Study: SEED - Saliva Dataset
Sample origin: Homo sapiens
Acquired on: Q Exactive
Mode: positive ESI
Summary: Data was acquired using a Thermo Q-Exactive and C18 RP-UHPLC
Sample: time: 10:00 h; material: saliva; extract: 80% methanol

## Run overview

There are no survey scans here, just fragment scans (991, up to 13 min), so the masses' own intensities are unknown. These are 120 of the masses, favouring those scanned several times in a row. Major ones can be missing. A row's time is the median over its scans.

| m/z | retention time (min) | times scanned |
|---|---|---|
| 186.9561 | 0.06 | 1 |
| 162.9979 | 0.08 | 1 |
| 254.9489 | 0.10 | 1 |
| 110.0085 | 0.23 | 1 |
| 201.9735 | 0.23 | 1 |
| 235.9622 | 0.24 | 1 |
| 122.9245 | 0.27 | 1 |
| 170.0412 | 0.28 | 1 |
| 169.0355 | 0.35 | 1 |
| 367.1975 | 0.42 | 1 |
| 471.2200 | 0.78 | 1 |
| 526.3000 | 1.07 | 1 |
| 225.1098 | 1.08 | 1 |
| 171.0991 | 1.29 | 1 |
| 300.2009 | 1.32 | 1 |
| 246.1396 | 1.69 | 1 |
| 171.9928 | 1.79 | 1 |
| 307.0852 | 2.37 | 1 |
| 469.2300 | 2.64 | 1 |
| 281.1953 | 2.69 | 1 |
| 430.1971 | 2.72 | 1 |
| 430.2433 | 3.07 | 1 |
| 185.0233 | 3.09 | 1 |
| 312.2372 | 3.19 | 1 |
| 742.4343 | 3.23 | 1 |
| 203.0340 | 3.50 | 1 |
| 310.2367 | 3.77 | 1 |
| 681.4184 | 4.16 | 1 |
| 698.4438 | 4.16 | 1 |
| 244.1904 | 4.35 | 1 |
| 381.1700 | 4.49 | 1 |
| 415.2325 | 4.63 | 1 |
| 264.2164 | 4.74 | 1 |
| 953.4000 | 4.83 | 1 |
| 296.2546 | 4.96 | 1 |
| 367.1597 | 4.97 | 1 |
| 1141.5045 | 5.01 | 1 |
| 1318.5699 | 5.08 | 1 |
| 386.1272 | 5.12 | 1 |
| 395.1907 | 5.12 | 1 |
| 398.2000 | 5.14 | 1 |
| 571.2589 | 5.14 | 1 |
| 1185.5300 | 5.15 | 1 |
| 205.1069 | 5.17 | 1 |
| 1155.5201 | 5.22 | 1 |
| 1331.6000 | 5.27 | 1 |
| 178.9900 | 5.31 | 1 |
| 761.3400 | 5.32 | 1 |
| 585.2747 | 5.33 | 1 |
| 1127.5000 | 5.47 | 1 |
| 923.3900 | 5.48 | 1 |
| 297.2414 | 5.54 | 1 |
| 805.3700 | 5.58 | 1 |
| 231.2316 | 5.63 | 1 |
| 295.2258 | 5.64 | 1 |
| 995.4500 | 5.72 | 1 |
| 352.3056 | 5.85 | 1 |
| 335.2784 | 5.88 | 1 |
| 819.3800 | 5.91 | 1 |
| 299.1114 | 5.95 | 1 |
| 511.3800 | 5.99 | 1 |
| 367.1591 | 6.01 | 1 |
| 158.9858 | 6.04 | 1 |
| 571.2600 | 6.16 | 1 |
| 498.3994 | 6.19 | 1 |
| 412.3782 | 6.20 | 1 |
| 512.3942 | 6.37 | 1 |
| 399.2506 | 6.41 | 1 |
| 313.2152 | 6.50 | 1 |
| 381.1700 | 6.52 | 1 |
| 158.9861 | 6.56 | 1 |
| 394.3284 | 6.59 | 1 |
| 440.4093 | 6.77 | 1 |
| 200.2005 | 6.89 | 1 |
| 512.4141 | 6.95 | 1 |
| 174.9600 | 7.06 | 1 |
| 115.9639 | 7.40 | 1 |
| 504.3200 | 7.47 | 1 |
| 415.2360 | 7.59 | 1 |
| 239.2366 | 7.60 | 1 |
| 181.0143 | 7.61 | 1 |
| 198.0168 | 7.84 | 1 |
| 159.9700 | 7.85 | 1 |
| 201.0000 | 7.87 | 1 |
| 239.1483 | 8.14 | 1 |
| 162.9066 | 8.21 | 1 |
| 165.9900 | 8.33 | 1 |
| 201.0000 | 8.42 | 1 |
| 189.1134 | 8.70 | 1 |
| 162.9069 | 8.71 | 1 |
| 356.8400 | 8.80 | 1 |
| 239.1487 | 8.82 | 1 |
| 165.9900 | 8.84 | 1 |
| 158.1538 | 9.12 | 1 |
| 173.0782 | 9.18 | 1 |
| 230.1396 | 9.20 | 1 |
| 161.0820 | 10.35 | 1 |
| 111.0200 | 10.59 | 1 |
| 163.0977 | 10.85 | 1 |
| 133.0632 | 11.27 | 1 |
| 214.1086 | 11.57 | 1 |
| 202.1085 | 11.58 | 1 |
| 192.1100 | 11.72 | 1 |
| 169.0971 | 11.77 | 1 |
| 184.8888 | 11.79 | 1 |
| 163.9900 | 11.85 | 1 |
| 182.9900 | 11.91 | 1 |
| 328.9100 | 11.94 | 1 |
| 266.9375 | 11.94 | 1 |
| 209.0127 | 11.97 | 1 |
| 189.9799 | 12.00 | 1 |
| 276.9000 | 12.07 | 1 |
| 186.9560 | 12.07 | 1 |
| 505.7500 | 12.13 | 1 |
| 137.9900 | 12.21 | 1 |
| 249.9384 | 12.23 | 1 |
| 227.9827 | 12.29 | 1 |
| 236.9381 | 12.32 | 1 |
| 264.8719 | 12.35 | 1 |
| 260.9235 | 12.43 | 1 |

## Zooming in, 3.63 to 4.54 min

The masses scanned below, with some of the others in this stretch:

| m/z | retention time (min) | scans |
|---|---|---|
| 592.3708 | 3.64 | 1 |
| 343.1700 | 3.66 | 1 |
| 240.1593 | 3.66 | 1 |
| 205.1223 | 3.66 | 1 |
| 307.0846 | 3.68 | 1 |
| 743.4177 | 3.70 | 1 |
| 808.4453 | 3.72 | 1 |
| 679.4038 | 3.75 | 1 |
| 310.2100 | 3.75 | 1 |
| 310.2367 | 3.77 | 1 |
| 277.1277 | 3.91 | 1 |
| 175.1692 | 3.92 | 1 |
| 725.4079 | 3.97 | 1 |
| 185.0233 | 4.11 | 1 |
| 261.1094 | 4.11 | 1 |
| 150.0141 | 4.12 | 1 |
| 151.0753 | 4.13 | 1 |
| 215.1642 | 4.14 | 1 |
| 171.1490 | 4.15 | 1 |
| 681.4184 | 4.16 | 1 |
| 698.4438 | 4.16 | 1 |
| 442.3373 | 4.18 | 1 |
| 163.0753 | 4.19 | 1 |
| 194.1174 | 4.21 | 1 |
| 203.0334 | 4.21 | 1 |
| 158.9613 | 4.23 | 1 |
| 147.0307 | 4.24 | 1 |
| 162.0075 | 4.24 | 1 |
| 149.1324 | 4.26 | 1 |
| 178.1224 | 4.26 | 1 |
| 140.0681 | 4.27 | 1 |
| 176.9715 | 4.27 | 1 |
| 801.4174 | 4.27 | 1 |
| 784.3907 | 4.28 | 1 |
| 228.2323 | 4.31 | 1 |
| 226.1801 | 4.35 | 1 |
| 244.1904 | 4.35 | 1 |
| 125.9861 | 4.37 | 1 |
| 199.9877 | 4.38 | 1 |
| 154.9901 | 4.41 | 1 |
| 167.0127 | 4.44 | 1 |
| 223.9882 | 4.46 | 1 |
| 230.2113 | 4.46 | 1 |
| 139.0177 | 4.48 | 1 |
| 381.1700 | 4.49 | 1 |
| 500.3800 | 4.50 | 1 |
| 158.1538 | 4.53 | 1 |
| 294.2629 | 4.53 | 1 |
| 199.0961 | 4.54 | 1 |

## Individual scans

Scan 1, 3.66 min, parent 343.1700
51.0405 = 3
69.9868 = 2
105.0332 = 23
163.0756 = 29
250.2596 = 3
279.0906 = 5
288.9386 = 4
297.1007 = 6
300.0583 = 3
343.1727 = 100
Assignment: Tentative formulas, best first: C24H23O2+ 0.25. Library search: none.

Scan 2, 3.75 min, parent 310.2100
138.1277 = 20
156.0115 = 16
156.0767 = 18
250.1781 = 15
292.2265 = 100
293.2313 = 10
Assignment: By mass alone: 138.1277 C9H16N+. Formula: undetermined. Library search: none.

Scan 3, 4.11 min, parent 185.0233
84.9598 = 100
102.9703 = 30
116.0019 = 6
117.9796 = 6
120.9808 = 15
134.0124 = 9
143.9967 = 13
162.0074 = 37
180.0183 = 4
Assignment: Probably not a sample metabolite as such: calcium adduct ion, CaC5H9N2O3+.

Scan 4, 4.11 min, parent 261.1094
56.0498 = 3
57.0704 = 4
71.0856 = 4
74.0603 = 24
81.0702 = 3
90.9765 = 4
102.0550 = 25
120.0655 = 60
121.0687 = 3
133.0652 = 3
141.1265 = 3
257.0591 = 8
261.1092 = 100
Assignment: Composition C13H18NaO4+; not identified further. This ion alone may not settle the call. Much of the strong signal is not assigned to this ion.

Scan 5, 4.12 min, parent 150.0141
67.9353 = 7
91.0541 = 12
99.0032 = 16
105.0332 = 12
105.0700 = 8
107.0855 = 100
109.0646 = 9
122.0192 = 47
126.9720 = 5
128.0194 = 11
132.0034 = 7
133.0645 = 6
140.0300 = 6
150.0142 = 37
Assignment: Neutral losses: CO to 122.0192. Formula: undetermined. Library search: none.

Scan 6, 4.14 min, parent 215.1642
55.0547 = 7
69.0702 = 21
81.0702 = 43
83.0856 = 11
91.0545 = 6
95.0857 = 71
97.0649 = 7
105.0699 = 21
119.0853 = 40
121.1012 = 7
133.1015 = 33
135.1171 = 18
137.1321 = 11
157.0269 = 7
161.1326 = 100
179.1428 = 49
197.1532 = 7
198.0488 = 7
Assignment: C12H23O3+; most likely C12H22O3 as [M+H]+. No structure assigned.
Peak formulas, by exact mass: 197.1532 C12H21O2+ loss of H2O; 179.1428 C12H19O+ loss of 2 H2O; 161.1326 C12H17+ loss of 3 H2O; 137.1321 C10H17+ loss of C2H6O3; 135.1171 C10H15+; 133.1015 C10H13+; 121.1012 C9H13+; 119.0853 C9H11+; 105.0699 C8H9+; 97.0649 C6H9O+; 95.0857 C7H11+; 91.0545 C7H7+; 83.0856 C6H11+; 81.0702 C6H9+; 69.0702 C5H9+; 55.0547 C4H7+

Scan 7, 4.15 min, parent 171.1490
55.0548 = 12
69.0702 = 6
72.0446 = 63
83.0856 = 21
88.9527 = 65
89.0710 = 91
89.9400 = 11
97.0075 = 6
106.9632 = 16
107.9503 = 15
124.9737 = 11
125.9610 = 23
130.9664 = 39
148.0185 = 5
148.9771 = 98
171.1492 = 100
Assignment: C9H19N2O+; most likely C9H18N2O as [M+H]+. No structure assigned.

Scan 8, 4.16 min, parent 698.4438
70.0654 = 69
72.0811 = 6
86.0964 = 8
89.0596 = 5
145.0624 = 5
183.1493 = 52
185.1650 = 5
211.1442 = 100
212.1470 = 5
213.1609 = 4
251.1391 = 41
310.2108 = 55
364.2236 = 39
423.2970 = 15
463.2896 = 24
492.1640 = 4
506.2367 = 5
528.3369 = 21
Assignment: C33H60N7O9+; most likely C33H59N7O9 as [M+H]+. No structure assigned.
Peak formulas, by exact mass: 251.1391 C13H19N2O3+; 211.1442 C11H19N2O2+; 185.1650 C10H21N2O+; 183.1493 C10H19N2O+; 86.0964 C5H12N+; 72.0811 C4H10N+; 70.0654 C4H8N+

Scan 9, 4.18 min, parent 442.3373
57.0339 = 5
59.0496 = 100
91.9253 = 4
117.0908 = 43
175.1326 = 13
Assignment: [M+NH4]+ of C21H44O8, probably PPG (7), CC(O)COC(C)COC(C)COC(C)COC(C)COC(C)COC(C)CO. Class: Organooxygen compounds.
Peak formulas, by exact mass: 175.1326 C9H19O3+; 117.0908 C6H13O2+; 59.0496 C3H7O+; 57.0339 C3H5O+
Structure candidates for C21H44O8 [M+NH4]+, most likely first: 0.84 PPG (7), CC(O)COC(C)COC(C)COC(C)COC(C)COC(C)COC(C)CO; 0.03 CC(O)COCC(C)OCC(C)OCC(C)OCC(C)OCC(C)OCC(C)O; 0.13 something else

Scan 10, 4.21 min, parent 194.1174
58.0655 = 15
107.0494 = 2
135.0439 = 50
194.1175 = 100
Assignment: Tentatively (4-carboxyphenyl)methyl-trimethylazanium, C[N+](C)(C)Cc1ccc(C(=O)O)cc1 (C11H16NO2, [M]+).
Peak formulas, by exact mass: 194.1175 C11H16NO2+ precursor; 135.0439 C8H7O2+ loss of C3H9N; 107.0494 C7H7O+ loss of C4H9NO; 58.0655 C3H8N+
Structure candidates for C11H16NO2 [M]+, most likely first: 0.57 (4-carboxyphenyl)methyl-trimethylazanium, C[N+](C)(C)Cc1ccc(C(=O)O)cc1; 0.06 (3-carboxyphenyl)methyl-trimethylazanium, C[N+](C)(C)Cc1cccc(C(=O)O)c1; 0.37 something else

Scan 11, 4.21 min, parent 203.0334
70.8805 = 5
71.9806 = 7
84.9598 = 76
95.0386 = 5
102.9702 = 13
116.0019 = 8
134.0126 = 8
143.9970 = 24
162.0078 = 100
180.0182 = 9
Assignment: Probably not a sample metabolite as such: calcium adduct ion, CaC5H11N2O4+.

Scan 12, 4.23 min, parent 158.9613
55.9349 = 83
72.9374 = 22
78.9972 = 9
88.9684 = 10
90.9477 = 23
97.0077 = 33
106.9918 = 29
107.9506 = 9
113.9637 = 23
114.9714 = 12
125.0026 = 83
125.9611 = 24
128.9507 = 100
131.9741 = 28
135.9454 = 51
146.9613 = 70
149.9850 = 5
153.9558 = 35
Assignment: Likely salt cluster ion.

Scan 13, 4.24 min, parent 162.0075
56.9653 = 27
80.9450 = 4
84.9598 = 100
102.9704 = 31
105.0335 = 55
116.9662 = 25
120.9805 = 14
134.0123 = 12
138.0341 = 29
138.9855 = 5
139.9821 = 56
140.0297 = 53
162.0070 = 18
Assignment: Likely inorganic or metal-containing ion. This scan alone may not settle the call.

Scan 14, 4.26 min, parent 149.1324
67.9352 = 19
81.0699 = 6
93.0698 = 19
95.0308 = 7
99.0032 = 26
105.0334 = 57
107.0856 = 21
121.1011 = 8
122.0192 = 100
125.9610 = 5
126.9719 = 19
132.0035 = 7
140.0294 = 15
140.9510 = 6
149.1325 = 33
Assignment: Ion formula probably C11H17+. Much of the strong signal is not assigned to this ion.

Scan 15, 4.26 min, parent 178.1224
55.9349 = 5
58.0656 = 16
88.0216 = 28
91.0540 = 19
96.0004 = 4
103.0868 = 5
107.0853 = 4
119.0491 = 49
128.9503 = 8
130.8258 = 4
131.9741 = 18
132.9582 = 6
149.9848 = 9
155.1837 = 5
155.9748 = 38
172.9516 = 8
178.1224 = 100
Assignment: Composition C11H16NO+; not identified further.

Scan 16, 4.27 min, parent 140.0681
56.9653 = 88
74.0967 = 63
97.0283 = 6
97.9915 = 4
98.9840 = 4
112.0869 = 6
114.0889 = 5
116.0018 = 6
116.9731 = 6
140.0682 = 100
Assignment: Formula: undetermined. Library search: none.

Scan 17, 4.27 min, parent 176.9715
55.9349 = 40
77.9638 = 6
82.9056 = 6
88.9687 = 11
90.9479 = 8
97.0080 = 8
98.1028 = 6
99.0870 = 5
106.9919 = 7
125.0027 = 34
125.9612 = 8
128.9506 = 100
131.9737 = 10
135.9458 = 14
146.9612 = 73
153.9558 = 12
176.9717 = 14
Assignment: Likely inorganic or metal-containing ion.

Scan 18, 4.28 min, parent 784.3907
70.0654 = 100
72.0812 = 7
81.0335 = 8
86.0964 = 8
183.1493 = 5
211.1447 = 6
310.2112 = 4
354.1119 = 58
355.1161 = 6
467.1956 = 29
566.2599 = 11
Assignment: By mass alone: 86.0964 C5H12N+, 81.0335 C5H5O+, 72.0812 C4H10N+, 70.0654 C4H8N+. Possible markers: 70.0654 (proline immonium). Formula: undetermined. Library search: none.

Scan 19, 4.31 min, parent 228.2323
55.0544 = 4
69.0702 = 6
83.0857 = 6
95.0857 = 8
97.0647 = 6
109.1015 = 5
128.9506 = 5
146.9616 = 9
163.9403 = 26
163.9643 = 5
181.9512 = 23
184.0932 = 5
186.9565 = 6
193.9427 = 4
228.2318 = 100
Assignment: Ion formula probably C14H30NO+.

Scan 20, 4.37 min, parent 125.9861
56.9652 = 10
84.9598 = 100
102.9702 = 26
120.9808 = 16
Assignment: Probably not a sample metabolite as such: calcium adduct ion, CaC3H4NO2+.

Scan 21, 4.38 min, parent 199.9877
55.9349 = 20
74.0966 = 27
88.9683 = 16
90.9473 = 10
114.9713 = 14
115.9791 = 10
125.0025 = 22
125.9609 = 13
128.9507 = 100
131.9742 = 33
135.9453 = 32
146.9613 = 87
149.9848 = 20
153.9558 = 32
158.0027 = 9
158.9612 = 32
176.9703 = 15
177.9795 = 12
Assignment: Likely inorganic or metal-containing ion.

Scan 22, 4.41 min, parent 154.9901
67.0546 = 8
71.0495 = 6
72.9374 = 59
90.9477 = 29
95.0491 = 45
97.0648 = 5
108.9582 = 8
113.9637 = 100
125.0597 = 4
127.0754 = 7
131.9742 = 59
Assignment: Likely inorganic or metal-containing ion.

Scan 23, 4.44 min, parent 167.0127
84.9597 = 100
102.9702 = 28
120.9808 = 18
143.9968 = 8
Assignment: Likely inorganic or metal-containing ion.

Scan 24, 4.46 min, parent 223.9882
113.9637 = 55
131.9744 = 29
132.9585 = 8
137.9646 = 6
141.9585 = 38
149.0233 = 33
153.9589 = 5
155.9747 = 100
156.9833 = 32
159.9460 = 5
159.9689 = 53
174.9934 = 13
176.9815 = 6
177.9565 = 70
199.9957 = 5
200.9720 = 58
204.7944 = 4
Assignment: Likely inorganic or metal-containing ion.

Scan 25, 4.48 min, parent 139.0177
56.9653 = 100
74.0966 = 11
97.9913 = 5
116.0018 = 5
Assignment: Likely inorganic or metal-containing ion.

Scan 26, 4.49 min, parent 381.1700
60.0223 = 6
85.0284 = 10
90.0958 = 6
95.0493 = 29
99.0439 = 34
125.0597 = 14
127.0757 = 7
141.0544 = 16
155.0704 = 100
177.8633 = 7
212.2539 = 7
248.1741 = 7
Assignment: Tentative formulas, best first: C23H25O5+ 0.88. Top candidate: [M+H]+ of C23H24O5. Assuming C23H25O5+: assigned ions: 155.0704 C8H11O3+, 141.0544 C7H9O3+, 127.0757 C7H11O2+, 125.0597 C7H9O2+, 99.0439 C5H7O2+, 95.0493 C6H7O+, 85.0284 C4H5O2+. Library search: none.

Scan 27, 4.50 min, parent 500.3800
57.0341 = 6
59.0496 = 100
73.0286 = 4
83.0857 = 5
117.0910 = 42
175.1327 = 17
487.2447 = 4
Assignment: [M+NH4]+ of C24H50O9, probably PPG (8), CC(O)COC(C)COC(C)COC(C)COC(C)COC(C)COC(C)COC(C)CO. Class: Organooxygen compounds.
Peak formulas, by exact mass: 175.1327 C9H19O3+; 117.0910 C6H13O2+; 83.0857 C6H11+; 73.0286 C3H5O2+; 59.0496 C3H7O+; 57.0341 C3H5O+
Structure candidates for C24H50O9 [M+NH4]+, most likely first: 0.71 PPG (8), CC(O)COC(C)COC(C)COC(C)COC(C)COC(C)COC(C)COC(C)CO; 0.06 CC(O)COC(C)COC(C)COC(C)COCC(C)OCC(C)OCC(C)OCC(C)O; 0.23 something else

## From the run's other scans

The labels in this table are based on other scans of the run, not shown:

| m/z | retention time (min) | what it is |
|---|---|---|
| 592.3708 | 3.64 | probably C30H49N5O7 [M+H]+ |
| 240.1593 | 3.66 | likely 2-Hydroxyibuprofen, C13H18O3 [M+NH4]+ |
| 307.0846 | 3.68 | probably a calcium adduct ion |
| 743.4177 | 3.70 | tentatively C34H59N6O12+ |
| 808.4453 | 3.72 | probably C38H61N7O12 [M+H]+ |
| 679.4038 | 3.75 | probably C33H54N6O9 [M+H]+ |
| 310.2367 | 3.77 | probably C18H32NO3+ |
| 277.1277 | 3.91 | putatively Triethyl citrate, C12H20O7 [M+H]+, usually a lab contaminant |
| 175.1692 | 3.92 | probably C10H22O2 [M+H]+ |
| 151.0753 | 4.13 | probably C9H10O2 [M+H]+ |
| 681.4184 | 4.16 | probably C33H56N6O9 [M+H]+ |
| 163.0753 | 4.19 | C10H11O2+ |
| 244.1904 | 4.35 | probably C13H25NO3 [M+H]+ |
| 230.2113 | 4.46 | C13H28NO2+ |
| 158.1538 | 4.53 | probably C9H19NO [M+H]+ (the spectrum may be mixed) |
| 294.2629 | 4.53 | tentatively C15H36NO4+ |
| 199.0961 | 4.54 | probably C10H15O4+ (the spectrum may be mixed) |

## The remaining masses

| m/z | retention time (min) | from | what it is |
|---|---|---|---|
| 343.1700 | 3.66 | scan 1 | no label |
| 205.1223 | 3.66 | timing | probably [M+H-H2O]+ of the molecule that gives 240.1593 (likely 2-Hydroxyibuprofen) |
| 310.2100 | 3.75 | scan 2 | no label |
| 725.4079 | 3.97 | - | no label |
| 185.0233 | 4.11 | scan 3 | probably a calcium adduct ion |
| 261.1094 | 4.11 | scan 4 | probably C13H18NaO4+ (the spectrum may be mixed) |
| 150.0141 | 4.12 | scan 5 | no label |
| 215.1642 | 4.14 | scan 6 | probably C12H22O3 [M+H]+ |
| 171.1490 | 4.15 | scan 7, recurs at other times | probably C9H18N2O [M+H]+ (perhaps background, or a peak's tail) |
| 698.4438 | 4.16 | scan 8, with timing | probably [M+NH4]+ of the molecule that gives 681.4184 (C33H56N6O9) |
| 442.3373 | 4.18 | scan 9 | likely PPG (7), C21H44O8 [M+NH4]+, usually a lab contaminant |
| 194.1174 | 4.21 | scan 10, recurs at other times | tentatively (4-carboxyphenyl)methyl-trimethylazanium, C11H16NO2 [M]+, usually a lab contaminant (perhaps background, or a peak's tail) |
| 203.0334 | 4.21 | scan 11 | probably a calcium adduct ion |
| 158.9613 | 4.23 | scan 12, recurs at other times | probably a salt cluster ion (perhaps background, or a peak's tail) |
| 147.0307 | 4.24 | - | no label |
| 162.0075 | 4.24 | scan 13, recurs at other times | probably an inorganic or metal-containing ion (perhaps background, or a peak's tail) |
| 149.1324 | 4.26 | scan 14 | tentatively C11H17+ (the spectrum may be mixed) |
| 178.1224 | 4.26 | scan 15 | probably C11H16NO+ |
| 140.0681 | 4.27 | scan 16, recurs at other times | no label (perhaps background, or a peak's tail) |
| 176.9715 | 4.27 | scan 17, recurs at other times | probably an inorganic or metal-containing ion (perhaps background, or a peak's tail) |
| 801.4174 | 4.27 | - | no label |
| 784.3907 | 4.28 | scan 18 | no label |
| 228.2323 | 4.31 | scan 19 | tentatively C14H30NO+ |
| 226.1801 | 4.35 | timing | probably [M+H-H2O]+ of the molecule that gives 244.1904 (C13H25NO3) |
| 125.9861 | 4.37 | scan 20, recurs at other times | probably a calcium adduct ion (perhaps background, or a peak's tail) |
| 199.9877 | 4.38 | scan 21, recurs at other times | probably an inorganic or metal-containing ion (perhaps background, or a peak's tail) |
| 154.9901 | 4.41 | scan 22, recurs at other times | probably an inorganic or metal-containing ion (perhaps background, or a peak's tail) |
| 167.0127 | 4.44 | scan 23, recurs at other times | probably an inorganic or metal-containing ion (perhaps background, or a peak's tail) |
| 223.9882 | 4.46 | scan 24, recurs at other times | probably an inorganic or metal-containing ion (perhaps background, or a peak's tail) |
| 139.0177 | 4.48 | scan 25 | probably an inorganic or metal-containing ion |
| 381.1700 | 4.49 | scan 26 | no label |
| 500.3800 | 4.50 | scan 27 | likely PPG (8), C24H50O9 [M+NH4]+, usually a lab contaminant |

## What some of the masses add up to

- At 3.66 min, 2 masses probably come from one molecule, likely 2-Hydroxyibuprofen (C13H18O3): 240.1593 [M+NH4]+ and 205.1223 [M+H-H2O]+.
- At 4.16 min, 2 masses probably come from one molecule, C33H56N6O9: 681.4184 [M+H]+ and 698.4438 [M+NH4]+.
- At 4.35 min, 2 masses probably come from one molecule, C13H25NO3: 244.1904 [M+H]+ and 226.1801 [M+H-H2O]+.